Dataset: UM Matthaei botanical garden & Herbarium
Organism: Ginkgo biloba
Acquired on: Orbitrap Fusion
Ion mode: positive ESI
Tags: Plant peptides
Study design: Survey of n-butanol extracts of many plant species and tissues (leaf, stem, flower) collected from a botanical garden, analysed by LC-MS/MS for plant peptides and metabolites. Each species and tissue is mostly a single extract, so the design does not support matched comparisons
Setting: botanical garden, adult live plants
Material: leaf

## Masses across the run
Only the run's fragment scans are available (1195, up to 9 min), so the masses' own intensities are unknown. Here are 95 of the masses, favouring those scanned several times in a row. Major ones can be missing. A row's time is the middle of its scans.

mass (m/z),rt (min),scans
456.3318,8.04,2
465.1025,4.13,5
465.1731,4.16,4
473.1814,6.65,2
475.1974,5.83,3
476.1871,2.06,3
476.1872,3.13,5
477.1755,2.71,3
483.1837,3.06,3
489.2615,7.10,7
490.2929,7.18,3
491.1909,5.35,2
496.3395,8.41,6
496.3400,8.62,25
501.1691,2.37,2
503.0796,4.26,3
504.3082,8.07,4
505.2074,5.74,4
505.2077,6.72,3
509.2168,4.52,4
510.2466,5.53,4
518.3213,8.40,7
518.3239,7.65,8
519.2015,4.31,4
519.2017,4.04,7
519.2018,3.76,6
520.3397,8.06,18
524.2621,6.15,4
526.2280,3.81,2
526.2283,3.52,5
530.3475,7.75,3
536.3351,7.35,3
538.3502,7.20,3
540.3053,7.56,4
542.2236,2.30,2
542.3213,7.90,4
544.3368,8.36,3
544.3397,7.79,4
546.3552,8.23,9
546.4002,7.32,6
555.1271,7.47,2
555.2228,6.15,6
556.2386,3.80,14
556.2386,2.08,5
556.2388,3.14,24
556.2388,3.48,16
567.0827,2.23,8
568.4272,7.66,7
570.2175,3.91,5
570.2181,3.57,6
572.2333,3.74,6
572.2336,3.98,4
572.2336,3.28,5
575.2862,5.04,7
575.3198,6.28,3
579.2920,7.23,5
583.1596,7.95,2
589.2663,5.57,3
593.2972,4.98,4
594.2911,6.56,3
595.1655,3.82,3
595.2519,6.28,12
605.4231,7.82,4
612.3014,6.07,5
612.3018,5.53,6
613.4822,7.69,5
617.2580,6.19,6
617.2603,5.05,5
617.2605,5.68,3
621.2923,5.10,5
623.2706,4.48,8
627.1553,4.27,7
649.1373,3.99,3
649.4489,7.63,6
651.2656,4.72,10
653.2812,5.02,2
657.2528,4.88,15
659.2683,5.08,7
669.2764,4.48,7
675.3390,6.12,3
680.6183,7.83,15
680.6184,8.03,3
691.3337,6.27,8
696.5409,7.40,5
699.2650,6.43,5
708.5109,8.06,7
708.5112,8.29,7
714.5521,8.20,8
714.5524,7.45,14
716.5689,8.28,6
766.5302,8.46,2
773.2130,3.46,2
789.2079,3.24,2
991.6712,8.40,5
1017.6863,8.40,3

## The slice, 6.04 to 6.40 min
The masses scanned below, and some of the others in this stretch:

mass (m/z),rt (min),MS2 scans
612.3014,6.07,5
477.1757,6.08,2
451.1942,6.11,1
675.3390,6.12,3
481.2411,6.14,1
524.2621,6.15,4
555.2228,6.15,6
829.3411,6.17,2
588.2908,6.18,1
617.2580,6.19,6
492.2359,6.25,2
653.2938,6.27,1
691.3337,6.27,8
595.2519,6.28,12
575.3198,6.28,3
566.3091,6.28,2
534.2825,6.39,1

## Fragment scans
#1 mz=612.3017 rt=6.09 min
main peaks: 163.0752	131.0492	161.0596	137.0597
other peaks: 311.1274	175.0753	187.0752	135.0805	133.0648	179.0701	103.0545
C30H46NO12+; most likely C30H42O12 as [M+NH4]+. No structure assigned.
Fragment ions: 103.0545 C8H7+ | 131.0492 C9H7O+ | 133.0648 C9H9O+ | 135.0805 C9H11O+ | 137.0597 C8H9O2+ | 161.0596 C10H9O2+ | 163.0752 C10H11O2+ | 175.0753 C11H11O2+ | 179.0701 C10H11O3+ | 187.0752 C12H11O2+ | 311.1274 C19H19O4+

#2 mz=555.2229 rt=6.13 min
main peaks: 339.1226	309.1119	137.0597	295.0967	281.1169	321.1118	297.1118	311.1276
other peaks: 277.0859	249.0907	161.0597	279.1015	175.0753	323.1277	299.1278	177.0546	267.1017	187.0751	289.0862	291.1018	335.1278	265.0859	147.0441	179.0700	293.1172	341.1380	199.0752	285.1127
Ranked ion formulas (unconfirmed): C30H35O10+, score 0.51. The first would be C30H34O10 as [M+H]+. Assuming C30H35O10+: fragment formulas: 341.1380 C20H21O5+, 339.1226 C20H19O5+, 335.1278 C21H19O4+, 323.1277 C20H19O4+, 321.1118 C20H17O4+, 311.1276 C19H19O4+, 309.1119 C19H17O4+, 299.1278 C18H19O4+, 297.1118 C18H17O4+, 295.0967 C18H15O4+, 293.1172 C19H17O3+, 291.1018 C19H15O3+, 289.0862 C19H13O3+, 281.1169 C18H17O3+, 279.1015 C18H15O3+, 277.0859 C18H13O3+, 267.1017 C17H15O3+, 265.0859 C17H13O3+, 249.0907 C17H13O2+, 199.0752 C13H11O2+, 187.0751 C12H11O2+, 179.0700 C10H11O3+, 177.0546 C10H9O3+, 175.0753 C11H11O2+, 161.0597 C10H9O2+, 147.0441 C9H7O2+, 137.0597 C8H9O2+. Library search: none.

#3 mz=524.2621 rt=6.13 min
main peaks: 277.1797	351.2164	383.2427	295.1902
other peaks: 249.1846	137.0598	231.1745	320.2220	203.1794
Mass differences fit C2H8NO4P to 383.2427. Ranked ion formulas (unconfirmed): C23H43NO10P+, score 0.55; C28H39NNaO7+, score 0.15. Assuming C23H43NO10P+: assigned ions: 383.2427 C21H35O6+, 351.2164 C20H31O5+, 295.1902 C17H27O4+, 277.1797 C17H25O3+, 249.1846 C16H25O2+, 231.1745 C16H23O+, 137.0598 C8H9O2+. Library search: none.

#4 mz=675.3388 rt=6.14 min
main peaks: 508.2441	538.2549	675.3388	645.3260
No confident formula. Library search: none.

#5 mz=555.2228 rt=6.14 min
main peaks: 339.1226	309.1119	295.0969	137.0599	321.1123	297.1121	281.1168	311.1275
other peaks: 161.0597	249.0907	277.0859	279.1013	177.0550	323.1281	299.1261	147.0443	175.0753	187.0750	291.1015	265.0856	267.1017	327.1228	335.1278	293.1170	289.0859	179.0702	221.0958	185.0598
Ranked ion formulas (unconfirmed): C30H35O10+, score 0.78. The first would be C30H34O10 as [M+H]+. Assuming C30H35O10+: fragments: 339.1226 C20H19O5+, 335.1278 C21H19O4+, 327.1228 C19H19O5+, 323.1281 C20H19O4+, 321.1123 C20H17O4+, 311.1275 C19H19O4+, 309.1119 C19H17O4+, 297.1121 C18H17O4+, 295.0969 C18H15O4+, 293.1170 C19H17O3+, 291.1015 C19H15O3+, 289.0859 C19H13O3+, 281.1168 C18H17O3+, 279.1013 C18H15O3+, 277.0859 C18H13O3+, 267.1017 C17H15O3+, 265.0856 C17H13O3+, 249.0907 C17H13O2+, 187.0750 C12H11O2+, 179.0702 C10H11O3+, 177.0550 C10H9O3+, 175.0753 C11H11O2+, 161.0597 C10H9O2+, 147.0443 C9H7O2+, 137.0599 C8H9O2+. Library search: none.

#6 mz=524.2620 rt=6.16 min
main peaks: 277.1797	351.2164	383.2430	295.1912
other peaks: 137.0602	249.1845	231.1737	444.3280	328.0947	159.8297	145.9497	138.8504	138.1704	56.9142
Mass differences fit C2H8NO4P to 383.2430. Low-mass fragments fit 137.0602 C8H9O2+. No confident formula. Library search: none.

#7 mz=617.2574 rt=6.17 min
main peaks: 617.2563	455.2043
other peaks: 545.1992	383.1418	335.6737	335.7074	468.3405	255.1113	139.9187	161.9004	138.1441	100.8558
C30H42NaO12+; most likely C30H42O12 as [M+Na]+. No structure assigned. This scan alone may not settle the call.
Fragment ions: 455.2043 C24H32NaO7+ | 545.1992 C26H34NaO11+ (C4H8O lost) | 617.2563 precursor

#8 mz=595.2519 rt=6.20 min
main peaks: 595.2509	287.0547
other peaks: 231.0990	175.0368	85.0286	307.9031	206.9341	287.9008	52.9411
Low-mass fragments fit 85.0286 C4H5O2+. Ranked ion formulas (unconfirmed): C31H40NaO10+, score 0.09. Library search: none.

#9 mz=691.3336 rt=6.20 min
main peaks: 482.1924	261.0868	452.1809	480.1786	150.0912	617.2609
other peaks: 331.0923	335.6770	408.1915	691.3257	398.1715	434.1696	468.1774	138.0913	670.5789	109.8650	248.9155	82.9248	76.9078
Low-mass fragments fit 150.0912 C9H12NO+, 138.0913 C8H12NO+. No confident formula. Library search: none.

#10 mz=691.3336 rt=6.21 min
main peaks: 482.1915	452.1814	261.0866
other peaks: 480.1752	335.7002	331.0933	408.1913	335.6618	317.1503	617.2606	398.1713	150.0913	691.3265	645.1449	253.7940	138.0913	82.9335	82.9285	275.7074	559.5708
Tentative composition C37H47N4O9+. This ion alone may not settle the call.
Fragment ions: 150.0913 C9H12NO+ | 261.0866 C13H13N2O4+ | 317.1503 C17H21N2O4+ | 331.0933 C16H15N2O6+ | 398.1713 C21H24N3O5+ | 408.1913 C23H26N3O4+ | 452.1814 C24H26N3O6+ | 482.1915 C25H28N3O7+ | 617.2606 C33H37N4O8+ (C4H10O lost) | 691.3265 precursor

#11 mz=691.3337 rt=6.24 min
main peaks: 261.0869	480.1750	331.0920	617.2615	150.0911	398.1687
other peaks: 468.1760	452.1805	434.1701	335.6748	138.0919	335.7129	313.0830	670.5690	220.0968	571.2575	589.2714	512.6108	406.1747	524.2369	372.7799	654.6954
Low-mass fragments fit 150.0911 C9H12NO+, 138.0919 C8H12NO+. No confident formula. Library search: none.

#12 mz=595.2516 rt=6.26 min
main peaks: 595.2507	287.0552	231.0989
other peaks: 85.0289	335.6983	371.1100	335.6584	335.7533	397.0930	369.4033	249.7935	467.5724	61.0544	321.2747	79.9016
Low-mass fragments fit 85.0289 C4H5O2+. Ranked ion formulas (unconfirmed): C31H40NaO10+, score 0.09. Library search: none.

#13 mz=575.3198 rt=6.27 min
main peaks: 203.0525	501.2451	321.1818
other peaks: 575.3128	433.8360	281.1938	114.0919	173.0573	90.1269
Tentative composition C32H47O9+. This scan alone may not settle the call.

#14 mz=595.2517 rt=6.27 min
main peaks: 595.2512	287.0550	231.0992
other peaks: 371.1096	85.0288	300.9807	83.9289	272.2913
Low-mass fragments fit 85.0288 C4H5O2+. Ranked ion formulas (unconfirmed): C31H40NaO10+, score 0.13. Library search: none.

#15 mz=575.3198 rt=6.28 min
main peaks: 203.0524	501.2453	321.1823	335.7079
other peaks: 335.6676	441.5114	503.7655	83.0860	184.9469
Tentative composition C32H47O9+. This scan alone may not settle the call.

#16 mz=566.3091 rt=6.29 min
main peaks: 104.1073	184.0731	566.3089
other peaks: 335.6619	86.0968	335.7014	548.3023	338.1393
Tentative composition C26H49NO10P+.
Fragment ions: 86.0968 C5H12N+ | 104.1073 C5H14NO+ | 184.0731 C5H15NO4P+ | 566.3089 precursor

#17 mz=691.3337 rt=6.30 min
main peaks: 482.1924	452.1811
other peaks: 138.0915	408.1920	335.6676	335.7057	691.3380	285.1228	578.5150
Low-mass fragments fit 138.0915 C8H12NO+. Ranked ion formulas (unconfirmed): C37H47N4O9+, score 0.08. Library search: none.

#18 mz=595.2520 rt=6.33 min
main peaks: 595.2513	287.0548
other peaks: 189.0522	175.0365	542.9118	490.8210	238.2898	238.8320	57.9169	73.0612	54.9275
Ranked ion formulas (unconfirmed): C31H40NaO10+, score 0.10. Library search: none.

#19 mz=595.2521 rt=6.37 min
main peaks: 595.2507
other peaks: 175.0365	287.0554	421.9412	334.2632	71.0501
Ranked ion formulas (unconfirmed): C31H40NaO10+, score 0.12. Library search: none.

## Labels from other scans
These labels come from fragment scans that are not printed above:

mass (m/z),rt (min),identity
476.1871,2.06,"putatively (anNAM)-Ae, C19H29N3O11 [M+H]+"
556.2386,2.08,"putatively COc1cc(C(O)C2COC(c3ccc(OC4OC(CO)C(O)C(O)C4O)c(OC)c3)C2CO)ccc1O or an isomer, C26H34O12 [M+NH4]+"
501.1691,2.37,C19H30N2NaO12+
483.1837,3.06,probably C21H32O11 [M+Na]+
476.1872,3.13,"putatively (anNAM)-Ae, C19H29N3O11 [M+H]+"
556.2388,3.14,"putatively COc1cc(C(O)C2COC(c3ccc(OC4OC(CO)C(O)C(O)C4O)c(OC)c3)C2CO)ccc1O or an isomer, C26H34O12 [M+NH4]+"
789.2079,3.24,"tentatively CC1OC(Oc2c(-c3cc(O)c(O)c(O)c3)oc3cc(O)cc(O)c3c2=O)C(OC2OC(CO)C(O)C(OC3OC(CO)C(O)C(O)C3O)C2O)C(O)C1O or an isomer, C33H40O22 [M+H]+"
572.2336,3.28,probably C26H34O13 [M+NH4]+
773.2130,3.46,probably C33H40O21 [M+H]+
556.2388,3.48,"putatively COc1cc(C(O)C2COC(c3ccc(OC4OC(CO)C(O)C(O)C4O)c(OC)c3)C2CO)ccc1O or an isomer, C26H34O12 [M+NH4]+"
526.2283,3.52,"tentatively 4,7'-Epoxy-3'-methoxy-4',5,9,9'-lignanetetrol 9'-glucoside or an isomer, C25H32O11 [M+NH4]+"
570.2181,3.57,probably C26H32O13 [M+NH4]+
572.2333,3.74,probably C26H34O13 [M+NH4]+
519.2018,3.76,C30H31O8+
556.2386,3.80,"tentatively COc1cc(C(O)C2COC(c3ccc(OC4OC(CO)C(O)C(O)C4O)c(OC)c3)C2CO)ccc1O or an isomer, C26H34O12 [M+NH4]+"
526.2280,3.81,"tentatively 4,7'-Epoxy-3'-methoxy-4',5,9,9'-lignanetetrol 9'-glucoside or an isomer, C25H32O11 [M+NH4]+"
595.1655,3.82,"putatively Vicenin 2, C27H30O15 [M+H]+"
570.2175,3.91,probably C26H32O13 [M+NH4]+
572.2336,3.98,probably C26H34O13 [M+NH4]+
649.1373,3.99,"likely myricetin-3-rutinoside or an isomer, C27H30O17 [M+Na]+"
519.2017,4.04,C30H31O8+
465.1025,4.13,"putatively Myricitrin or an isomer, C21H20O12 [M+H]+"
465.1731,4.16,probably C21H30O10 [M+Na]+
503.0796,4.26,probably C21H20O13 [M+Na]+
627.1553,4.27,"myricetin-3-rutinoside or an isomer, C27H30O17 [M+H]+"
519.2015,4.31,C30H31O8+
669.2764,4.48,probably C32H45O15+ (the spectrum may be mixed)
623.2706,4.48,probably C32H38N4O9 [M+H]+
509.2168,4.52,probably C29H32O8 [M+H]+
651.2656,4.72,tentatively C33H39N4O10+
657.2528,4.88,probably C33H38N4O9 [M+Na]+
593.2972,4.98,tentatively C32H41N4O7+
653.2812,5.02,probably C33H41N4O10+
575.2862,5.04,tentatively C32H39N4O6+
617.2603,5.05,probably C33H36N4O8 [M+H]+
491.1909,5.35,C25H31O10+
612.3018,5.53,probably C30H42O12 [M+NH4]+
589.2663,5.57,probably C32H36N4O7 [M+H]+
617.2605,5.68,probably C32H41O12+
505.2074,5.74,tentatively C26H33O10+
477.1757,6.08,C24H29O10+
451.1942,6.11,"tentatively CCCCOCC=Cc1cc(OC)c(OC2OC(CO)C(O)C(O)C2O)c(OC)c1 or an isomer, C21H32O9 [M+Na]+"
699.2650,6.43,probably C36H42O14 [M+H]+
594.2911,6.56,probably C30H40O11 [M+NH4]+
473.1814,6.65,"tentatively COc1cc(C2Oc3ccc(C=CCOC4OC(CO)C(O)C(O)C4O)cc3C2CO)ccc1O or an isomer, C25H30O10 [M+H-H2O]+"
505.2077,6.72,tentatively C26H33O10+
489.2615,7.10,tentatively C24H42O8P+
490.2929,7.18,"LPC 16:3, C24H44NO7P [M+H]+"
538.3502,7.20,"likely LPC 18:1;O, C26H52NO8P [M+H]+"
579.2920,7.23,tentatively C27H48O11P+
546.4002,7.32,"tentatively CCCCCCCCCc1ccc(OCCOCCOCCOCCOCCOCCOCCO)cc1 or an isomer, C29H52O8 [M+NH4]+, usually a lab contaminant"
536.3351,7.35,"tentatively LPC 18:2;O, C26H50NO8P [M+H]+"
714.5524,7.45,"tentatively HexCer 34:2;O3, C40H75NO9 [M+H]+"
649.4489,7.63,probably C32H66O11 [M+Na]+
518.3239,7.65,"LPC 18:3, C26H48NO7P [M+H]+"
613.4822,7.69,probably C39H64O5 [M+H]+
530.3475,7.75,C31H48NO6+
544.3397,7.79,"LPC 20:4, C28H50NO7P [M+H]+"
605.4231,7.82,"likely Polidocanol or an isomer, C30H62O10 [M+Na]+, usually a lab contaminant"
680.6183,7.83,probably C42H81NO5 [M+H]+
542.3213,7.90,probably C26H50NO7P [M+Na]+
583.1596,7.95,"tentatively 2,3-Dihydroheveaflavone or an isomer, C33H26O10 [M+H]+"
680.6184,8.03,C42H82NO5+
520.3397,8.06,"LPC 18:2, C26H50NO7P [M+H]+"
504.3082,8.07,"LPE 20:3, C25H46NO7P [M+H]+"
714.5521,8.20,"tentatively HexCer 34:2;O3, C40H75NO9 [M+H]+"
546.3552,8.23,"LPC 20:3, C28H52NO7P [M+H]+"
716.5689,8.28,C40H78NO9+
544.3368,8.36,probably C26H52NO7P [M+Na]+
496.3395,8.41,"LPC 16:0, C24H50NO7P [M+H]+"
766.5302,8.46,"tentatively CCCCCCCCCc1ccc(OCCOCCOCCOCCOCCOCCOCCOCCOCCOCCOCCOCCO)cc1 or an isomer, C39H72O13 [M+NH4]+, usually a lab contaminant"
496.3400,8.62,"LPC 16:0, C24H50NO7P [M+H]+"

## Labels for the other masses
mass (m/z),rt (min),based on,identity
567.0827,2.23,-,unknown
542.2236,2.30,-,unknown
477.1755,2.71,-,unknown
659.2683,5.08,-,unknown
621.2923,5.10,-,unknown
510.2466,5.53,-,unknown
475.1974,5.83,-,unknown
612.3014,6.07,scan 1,probably C30H42O12 [M+NH4]+
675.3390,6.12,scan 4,unknown
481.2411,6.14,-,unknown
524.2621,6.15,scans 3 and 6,unknown
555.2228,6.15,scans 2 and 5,unknown
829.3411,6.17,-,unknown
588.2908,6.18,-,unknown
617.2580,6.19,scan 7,probably C30H42O12 [M+Na]+
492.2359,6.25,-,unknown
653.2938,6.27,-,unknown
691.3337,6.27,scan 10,tentatively C37H47N4O9+
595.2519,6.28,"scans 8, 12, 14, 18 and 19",unknown
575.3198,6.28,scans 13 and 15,tentatively C32H47O9+
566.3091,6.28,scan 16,tentatively C26H49NO10P+
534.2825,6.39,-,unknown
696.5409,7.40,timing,probably [M+H-H2O]+ of the molecule that gives 714.5524 (tentatively HexCer 34:2;O3)
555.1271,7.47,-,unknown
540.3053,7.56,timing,probably [M+Na]+ of the molecule that gives 518.3239 (LPC 18:3)
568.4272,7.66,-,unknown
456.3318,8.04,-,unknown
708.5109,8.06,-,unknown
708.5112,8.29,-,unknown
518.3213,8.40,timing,probably [M+Na]+ of the molecule that gives 496.3395 (LPC 16:0)
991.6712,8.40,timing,probably [2M+H]+ of the molecule that gives 496.3395 (LPC 16:0)
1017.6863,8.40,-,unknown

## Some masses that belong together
- At 7.45 min, 2 masses probably come from one molecule, tentatively HexCer 34:2;O3 (C40H75NO9): 714.5524 [M+H]+ and 696.5409 [M+H-H2O]+.
- At 7.65 min, 2 masses probably come from one molecule, LPC 18:3 (C26H48NO7P): 518.3239 [M+H]+ and 540.3053 [M+Na]+.
- At 8.41 min, 3 masses probably come from one molecule, LPC 16:0 (C24H50NO7P): 496.3395 [M+H]+, 518.3213 [M+Na]+ and 991.6712 [2M+H]+.